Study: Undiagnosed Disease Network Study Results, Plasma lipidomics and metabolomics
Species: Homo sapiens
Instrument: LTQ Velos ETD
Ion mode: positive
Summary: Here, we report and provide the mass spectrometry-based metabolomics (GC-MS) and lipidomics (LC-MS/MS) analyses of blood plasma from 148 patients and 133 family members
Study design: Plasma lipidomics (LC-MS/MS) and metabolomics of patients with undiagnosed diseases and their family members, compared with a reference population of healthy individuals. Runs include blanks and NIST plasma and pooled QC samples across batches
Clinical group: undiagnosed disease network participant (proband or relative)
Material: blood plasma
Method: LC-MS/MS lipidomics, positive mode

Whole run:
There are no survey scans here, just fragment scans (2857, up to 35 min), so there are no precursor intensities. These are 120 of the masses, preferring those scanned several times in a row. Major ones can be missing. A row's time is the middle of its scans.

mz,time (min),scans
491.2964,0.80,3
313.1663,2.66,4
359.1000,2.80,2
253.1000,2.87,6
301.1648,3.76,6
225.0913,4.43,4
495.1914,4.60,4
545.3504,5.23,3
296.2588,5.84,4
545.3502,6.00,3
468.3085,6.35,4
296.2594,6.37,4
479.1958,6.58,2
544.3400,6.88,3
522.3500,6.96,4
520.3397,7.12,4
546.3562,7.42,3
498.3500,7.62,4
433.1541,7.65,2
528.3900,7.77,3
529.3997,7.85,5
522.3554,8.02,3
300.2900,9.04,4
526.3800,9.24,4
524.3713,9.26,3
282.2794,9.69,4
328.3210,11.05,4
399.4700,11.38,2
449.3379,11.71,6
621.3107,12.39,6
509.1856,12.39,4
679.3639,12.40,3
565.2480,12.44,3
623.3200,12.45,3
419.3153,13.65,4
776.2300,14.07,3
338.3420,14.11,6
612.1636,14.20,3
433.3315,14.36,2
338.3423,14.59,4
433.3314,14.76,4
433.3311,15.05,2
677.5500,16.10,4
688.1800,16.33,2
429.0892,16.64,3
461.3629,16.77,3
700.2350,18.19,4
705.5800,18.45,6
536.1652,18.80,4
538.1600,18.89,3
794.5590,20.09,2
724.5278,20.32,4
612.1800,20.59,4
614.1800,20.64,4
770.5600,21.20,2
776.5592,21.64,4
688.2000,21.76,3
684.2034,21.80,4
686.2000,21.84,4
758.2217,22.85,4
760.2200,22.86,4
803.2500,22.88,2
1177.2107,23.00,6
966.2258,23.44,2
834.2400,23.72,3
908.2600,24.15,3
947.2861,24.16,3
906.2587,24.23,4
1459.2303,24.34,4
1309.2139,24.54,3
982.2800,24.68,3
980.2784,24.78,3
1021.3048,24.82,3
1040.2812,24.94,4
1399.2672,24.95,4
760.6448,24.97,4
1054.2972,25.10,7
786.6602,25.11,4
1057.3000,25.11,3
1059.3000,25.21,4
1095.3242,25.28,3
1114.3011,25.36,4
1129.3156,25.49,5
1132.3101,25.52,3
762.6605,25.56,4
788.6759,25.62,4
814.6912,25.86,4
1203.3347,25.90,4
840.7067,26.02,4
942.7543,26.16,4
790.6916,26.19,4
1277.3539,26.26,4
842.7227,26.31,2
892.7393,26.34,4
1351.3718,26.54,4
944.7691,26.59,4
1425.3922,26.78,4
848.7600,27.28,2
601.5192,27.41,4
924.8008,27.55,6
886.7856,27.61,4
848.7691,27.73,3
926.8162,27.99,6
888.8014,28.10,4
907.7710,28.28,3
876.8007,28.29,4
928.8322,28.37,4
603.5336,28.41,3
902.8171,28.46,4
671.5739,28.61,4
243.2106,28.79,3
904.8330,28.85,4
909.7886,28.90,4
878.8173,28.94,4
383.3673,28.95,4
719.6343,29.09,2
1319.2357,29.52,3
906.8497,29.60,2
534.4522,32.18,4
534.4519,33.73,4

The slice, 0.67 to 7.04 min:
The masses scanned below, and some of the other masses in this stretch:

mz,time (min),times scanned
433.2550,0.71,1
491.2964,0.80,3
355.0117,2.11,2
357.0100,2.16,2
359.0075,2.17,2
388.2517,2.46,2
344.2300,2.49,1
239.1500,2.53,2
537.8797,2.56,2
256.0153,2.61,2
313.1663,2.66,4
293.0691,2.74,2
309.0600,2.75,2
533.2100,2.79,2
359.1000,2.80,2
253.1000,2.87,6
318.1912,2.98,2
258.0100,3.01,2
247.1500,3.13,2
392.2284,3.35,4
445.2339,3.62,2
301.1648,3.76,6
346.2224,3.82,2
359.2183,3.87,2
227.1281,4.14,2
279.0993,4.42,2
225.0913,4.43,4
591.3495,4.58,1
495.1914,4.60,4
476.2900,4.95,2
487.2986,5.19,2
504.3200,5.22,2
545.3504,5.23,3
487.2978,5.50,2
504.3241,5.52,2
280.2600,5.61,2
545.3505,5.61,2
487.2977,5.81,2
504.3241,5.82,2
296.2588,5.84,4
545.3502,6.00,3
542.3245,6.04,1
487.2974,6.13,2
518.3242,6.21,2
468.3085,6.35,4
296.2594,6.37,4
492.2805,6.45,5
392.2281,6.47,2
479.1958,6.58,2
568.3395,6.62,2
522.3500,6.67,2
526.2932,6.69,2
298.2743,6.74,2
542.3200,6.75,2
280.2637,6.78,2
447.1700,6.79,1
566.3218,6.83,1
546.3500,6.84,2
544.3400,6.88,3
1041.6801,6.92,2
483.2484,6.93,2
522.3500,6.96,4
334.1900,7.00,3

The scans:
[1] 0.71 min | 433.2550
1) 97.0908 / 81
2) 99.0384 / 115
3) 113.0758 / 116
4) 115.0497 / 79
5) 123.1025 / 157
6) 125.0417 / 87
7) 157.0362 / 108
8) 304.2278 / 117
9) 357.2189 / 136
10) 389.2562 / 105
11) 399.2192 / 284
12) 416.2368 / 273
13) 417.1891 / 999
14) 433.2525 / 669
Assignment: Low-mass fragments fit 115.0497 C4H7N2O2+. Formula: undetermined. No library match.

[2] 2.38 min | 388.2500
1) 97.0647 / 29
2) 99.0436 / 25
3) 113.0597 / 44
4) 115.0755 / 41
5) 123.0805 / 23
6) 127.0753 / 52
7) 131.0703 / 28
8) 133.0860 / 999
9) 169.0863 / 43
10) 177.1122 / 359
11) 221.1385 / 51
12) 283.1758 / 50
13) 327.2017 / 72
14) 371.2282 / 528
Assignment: Low-mass fragments fit 133.0860 C6H13O3+, 127.0753 C7H11O2+. Formula: undetermined. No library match.

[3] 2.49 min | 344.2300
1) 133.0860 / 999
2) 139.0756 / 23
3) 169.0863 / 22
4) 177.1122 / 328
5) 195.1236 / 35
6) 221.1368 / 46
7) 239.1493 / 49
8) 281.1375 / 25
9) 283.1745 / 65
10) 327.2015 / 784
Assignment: Low-mass fragments fit 133.0860 C6H13O3+. Formula: undetermined. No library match.

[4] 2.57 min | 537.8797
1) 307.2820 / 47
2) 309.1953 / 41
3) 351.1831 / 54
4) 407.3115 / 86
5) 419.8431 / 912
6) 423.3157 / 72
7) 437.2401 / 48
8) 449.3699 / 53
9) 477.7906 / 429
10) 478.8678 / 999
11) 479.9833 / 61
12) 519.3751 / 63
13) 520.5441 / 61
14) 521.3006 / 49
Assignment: Likely inorganic or metal-containing ion. This scan alone may not settle the call.

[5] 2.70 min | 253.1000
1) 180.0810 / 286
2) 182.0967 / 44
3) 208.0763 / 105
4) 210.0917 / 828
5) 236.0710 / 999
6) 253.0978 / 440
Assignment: [M+H]+ of C15H12N2O2; best candidate, uncertain: Oxcarbazepine, NC(=O)N1c2ccccc2CC(=O)c2ccccc21.
Fragment ions:
  180.0810 C13H10N+ loss of C2H3NO2
  182.0967 C13H12N+ loss of C2HNO2
  208.0763 C14H10NO+ loss of CH3NO
  210.0917 C14H12NO+ loss of HNCO
  236.0710 C15H10NO2+ loss of NH3
  253.0978 C15H13N2O2+ (precursor)
Structure candidates for C15H12N2O2 [M+H]+, most likely first:
  Oxcarbazepine, NC(=O)N1c2ccccc2CC(=O)c2ccccc21 63%
  Carbamazepine-10,11-epoxide, NC(=O)N1c2ccccc2C2OC2c2ccccc21 6%
  2-Hydroxycarbamazepine, NC(=O)N1c2ccccc2C=Cc2cc(O)ccc21 5%
  something else 26%

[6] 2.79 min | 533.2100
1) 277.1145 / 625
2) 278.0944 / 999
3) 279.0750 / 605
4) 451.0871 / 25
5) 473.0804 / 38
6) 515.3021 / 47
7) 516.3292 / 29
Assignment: Ranked ion formulas (unconfirmed): C24H34N2NaO10+ 0.33. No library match.

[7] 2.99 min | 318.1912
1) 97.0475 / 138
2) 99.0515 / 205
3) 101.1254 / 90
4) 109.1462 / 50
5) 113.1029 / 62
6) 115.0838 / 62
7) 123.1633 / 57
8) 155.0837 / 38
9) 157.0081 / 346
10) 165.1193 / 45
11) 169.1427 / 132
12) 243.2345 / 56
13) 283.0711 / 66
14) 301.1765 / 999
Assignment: Composition C15H28NO6+; not identified further. This scan alone may not settle the call. Much of the strong signal is not assigned to this ion.

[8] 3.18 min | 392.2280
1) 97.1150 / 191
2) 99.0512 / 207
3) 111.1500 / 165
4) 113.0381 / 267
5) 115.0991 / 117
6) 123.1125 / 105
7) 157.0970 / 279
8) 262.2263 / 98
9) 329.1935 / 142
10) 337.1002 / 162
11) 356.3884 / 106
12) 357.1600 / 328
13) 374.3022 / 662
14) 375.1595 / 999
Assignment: Low-mass fragments fit 157.0970 C7H13N2O2+, 113.0381 C9H5+. Formula: undetermined. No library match.

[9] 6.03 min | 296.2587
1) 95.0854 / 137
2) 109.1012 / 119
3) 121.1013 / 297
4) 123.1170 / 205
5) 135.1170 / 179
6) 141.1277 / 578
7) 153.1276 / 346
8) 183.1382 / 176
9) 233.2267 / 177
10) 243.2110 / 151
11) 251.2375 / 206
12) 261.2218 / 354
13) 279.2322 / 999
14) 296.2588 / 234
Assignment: Composition C18H34NO2+; not identified further.
Fragment ions:
  95.0854 C7H11+
  109.1012 C8H13+
  121.1013 C9H13+
  123.1170 C9H15+
  135.1170 C10H15+
  141.1277 C9H17O+
  153.1276 C10H17O+
  183.1382 C11H19O2+
  233.2267 C17H29+ loss of CH5NO2
  243.2110 C18H27+ loss of 2 H2O + NH3
  251.2375 C17H31O+ loss of CH3NO
  261.2218 C18H29O+ loss of H2O + NH3
  279.2322 C18H31O2+ loss of NH3
  296.2588 C18H34NO2+ (precursor)

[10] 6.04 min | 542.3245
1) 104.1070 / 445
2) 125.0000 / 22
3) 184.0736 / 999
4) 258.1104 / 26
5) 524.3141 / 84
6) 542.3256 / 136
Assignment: LPC 20:5, C28H48NO7P, [M+H]+; lysophosphatidylcholine by its class-specific fragments.
Fragment ions:
  104.1070 C5H14NO+
  184.0736 C5H15NO4P+
  524.3141 C28H47NO6P+ loss of H2O
  542.3256 C28H49NO7P+ (precursor)

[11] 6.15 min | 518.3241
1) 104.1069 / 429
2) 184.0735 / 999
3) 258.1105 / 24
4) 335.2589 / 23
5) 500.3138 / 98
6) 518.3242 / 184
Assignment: Level 3: LPC 18:3 | C26H48NO7P | [M+H]+.
Fragment ions:
  104.1069 C5H14NO+
  184.0735 C5H15NO4P+
  500.3138 C26H47NO6P+ loss of H2O
  518.3242 C26H49NO7P+ (precursor)

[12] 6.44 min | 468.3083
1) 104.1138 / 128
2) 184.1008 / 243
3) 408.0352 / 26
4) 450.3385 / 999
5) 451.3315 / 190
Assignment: Composition C22H47NO7P+; not identified further. Much of the strong signal is not assigned to this ion.

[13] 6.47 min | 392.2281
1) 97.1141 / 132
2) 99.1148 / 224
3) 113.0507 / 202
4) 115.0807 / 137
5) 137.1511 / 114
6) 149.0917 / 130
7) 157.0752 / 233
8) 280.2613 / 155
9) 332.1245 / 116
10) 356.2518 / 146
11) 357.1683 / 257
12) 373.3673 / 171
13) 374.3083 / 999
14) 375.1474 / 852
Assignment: Mass differences fit HCl to 356.2518. Low-mass fragments fit 149.0917 C5H13N2O3+. Formula: undetermined. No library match.

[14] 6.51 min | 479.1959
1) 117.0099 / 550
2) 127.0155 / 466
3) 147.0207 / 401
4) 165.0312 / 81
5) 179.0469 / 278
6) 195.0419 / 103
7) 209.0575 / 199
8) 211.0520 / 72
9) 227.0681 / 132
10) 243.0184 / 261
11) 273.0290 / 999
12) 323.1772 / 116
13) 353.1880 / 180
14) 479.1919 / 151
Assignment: Likely formula C21H36O8P2 ([M+H]+, ion C21H37O8P2+).
Fragment ions:
  127.0155 C2H8O4P+
  147.0207 C5H8O3P+
  165.0312 C5H10O4P+
  179.0469 C6H12O4P+
  195.0419 C6H12O5P+
  209.0575 C7H14O5P+
  211.0520 C10H12O3P+
  243.0184 C6H13O6P2+
  273.0290 C7H15O7P2+
  323.1772 C18H28O3P+
  353.1880 C19H30O4P+
  479.1919 C21H37O8P2+ (precursor)
Structure candidates for C21H36O8P2 [M+H]+, most likely first:
  COP(=O)(OC)OCC1(CO)COP(Oc2ccc(C(C)(C)C)cc2C(C)(C)C)OC1 (in silico) 13%
  something else 87%

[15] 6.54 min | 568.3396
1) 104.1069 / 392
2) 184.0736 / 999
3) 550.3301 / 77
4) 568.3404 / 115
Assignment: Fragments are those of a lysophosphatidylcholine. Mass fits LPC 22:6, C30H50NO7P, as [M+H]+.
Fragment ions:
  104.1069 C5H14NO+
  184.0736 C5H15NO4P+
  550.3301 C30H49NO6P+ loss of H2O
  568.3404 C30H51NO7P+ (precursor)

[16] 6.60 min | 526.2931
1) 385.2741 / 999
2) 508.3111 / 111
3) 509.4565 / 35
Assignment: lysophosphatidylethanolamine; LPE 22:6; C27H44NO7P; [M+H]+.
Fragment ions:
  385.2741 C25H37O3+

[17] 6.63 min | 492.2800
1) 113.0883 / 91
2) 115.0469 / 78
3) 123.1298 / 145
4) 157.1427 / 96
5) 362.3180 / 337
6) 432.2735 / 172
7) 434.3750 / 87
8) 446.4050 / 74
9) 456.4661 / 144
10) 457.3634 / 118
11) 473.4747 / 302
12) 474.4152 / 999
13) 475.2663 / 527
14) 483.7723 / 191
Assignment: Composition C23H42NO10+; not identified further. This scan alone may not settle the call.

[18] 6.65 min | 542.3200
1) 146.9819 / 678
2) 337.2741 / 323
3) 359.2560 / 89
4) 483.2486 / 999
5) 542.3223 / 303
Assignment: Likely formula C26H50NO7P ([M+Na]+, ion C26H50NNaO7P+). Likely class: Glycerophospholipids.
Fragment ions:
  146.9819 C2H5NaO4P+
  337.2741 C21H37O3+
  359.2560 C21H36NaO3+
  483.2486 C23H41NaO7P+ loss of C3H9N
  542.3223 C26H50NNaO7P+ (precursor)

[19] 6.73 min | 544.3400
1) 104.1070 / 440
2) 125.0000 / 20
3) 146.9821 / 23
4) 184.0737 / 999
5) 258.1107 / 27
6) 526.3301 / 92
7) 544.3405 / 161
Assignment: Probably LPC 20:4, C28H50NO7P, as [M+H]+.
Fragment ions:
  104.1070 C5H14NO+
  184.0737 C5H15NO4P+
  526.3301 C28H49NO6P+ loss of H2O
  544.3405 C28H51NO7P+ (precursor)

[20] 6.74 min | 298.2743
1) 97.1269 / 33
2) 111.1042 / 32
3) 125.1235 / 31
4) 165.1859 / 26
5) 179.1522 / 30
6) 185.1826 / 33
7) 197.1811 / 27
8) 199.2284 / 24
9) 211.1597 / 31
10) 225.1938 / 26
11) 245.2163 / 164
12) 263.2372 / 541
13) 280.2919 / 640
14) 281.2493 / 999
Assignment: Composition C18H36NO2+; not identified further.

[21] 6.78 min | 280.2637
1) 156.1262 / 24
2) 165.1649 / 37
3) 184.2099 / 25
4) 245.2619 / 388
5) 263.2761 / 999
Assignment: Composition C18H34NO+; not identified further. This scan alone may not settle the call. Much of the strong signal is not assigned to this ion.

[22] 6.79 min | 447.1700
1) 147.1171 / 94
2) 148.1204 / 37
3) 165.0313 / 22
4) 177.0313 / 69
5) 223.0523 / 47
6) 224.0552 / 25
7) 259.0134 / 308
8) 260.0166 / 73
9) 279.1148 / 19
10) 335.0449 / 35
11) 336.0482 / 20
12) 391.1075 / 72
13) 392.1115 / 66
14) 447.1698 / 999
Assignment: Mass differences fit C4H8 to 391.1075. Low-mass fragments fit 147.1171 C11H15+. Formula: undetermined. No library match.

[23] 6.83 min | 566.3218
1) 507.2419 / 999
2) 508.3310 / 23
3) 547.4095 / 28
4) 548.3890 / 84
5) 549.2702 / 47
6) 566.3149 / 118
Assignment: Elutes with scan 19, and the two masses fit one molecule, C28H50NO7P, as [M+H]+ there and [M+Na]+ here. The ion is then C28H50NNaO7P+.

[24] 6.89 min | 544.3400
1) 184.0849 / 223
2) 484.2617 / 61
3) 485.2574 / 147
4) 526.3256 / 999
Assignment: Tentative composition C28H51NO7P+. This scan alone may not settle the call.

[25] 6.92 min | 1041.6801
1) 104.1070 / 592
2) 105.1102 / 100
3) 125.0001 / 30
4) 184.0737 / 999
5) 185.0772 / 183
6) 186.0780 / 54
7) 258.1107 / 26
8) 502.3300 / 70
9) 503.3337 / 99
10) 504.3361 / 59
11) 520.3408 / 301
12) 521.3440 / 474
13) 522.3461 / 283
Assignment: Tentative composition C52H101N2O14P2+. The selected precursor is its M+2 isotope peak.

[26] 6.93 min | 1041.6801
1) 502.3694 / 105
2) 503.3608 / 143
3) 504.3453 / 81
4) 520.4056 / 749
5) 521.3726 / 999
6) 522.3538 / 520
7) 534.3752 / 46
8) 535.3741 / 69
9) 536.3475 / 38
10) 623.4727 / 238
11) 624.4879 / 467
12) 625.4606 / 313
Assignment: Tentative composition C52H101N2O14P2+. The selected precursor is its M+2 isotope peak.

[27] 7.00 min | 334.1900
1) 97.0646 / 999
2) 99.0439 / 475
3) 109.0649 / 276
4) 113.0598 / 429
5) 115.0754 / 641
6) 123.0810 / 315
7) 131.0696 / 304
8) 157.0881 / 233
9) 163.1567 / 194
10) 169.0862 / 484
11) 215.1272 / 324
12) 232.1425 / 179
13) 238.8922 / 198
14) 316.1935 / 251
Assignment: Low-mass fragments fit 123.0810 C8H11O+, 115.0754 C6H11O2+, 113.0598 C6H9O2+, 109.0649 C7H9O+, 99.0439 C5H7O2+. Formula: undetermined. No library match.

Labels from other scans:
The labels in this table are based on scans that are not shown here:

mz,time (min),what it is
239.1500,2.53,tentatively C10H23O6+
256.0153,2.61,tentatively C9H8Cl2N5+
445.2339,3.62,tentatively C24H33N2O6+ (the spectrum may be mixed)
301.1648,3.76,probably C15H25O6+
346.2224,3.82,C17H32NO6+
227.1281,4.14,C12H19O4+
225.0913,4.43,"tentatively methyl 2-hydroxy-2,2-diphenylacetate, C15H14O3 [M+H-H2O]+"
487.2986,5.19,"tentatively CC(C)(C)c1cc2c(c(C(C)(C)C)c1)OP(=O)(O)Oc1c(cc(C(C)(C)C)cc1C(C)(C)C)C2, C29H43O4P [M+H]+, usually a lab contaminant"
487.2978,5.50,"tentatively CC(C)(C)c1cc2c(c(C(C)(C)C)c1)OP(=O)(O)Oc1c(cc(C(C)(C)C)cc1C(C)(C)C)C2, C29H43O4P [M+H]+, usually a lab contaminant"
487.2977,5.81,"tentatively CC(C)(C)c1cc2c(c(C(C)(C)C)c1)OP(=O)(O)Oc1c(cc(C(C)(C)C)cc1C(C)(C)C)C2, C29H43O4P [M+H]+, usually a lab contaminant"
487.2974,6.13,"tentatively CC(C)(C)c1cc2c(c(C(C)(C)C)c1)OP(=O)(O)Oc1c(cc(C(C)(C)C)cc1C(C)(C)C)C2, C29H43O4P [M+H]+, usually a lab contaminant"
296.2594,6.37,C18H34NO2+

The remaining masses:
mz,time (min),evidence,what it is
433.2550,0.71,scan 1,not assigned
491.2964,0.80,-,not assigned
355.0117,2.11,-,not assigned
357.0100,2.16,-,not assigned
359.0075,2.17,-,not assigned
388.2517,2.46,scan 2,not assigned
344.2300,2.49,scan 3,not assigned
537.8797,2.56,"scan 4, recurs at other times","probably an inorganic or metal-containing ion (perhaps background, or a peak's tail)"
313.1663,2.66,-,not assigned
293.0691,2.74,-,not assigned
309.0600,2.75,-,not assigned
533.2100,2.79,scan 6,not assigned
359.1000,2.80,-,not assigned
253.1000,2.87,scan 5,"tentatively Oxcarbazepine, C15H12N2O2 [M+H]+"
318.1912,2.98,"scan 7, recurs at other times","probably C15H28NO6+ (the spectrum may be mixed) (perhaps background, or a peak's tail)"
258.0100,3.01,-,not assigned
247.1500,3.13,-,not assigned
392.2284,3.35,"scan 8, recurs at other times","not assigned (perhaps background, or a peak's tail)"
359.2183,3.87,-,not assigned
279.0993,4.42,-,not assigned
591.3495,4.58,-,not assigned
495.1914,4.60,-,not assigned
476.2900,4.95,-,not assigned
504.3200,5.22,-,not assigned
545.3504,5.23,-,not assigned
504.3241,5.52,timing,"probably [M+NH4]+ of the molecule that gives 487.2978 (C29H43O4P), usually a lab contaminant"
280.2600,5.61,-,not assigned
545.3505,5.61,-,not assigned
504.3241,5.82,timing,"probably [M+NH4]+ of the molecule that gives 487.2977 (C29H43O4P), usually a lab contaminant"
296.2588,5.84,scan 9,C18H34NO2+
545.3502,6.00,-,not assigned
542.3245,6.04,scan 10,"LPC 20:5, C28H48NO7P [M+H]+"
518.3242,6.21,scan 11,"LPC 18:3, C26H48NO7P [M+H]+"
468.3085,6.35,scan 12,probably C22H47NO7P+ (the spectrum may be mixed)
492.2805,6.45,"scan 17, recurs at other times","probably C23H42NO10+ (perhaps background, or a peak's tail)"
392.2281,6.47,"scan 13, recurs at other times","not assigned (perhaps background, or a peak's tail)"
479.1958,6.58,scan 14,probably C21H36O8P2 [M+H]+
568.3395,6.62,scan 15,"LPC 22:6, C30H50NO7P [M+H]+"
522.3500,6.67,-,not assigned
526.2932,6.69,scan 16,"LPE 22:6, C27H44NO7P [M+H]+"
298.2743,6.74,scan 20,probably C18H36NO2+
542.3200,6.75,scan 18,probably C26H50NO7P [M+Na]+
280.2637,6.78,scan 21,probably C18H34NO+ (the spectrum may be mixed)
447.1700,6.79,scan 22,not assigned
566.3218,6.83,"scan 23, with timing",probably [M+Na]+ of the molecule that gives 544.3400 (likely LPC 20:4)
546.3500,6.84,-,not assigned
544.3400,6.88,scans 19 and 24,"likely LPC 20:4, C28H50NO7P [M+H]+"
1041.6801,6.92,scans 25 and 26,perhaps an isotope peak of C52H101N2O14P2+
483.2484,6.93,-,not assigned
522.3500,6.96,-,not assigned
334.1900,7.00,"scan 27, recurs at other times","not assigned (perhaps background, or a peak's tail)"

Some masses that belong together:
- At 5.50 min, 2 masses probably come from one molecule, tentatively CC(C)(C)c1cc2c(c(C(C)(C)C)c1)OP(=O)(O)Oc1c(cc(C(C)(C)C)cc1C(C)(C)C)C2 (C29H43O4P), usually a lab contaminant: 487.2978 [M+H]+ and 504.3241 [M+NH4]+.
- At 5.81 min, 2 masses probably come from one molecule, tentatively CC(C)(C)c1cc2c(c(C(C)(C)C)c1)OP(=O)(O)Oc1c(cc(C(C)(C)C)cc1C(C)(C)C)C2 (C29H43O4P), usually a lab contaminant: 487.2977 [M+H]+ and 504.3241 [M+NH4]+.
- At 6.88 min, 2 masses probably come from one molecule, likely LPC 20:4 (C28H50NO7P): 544.3400 [M+H]+ and 566.3218 [M+Na]+.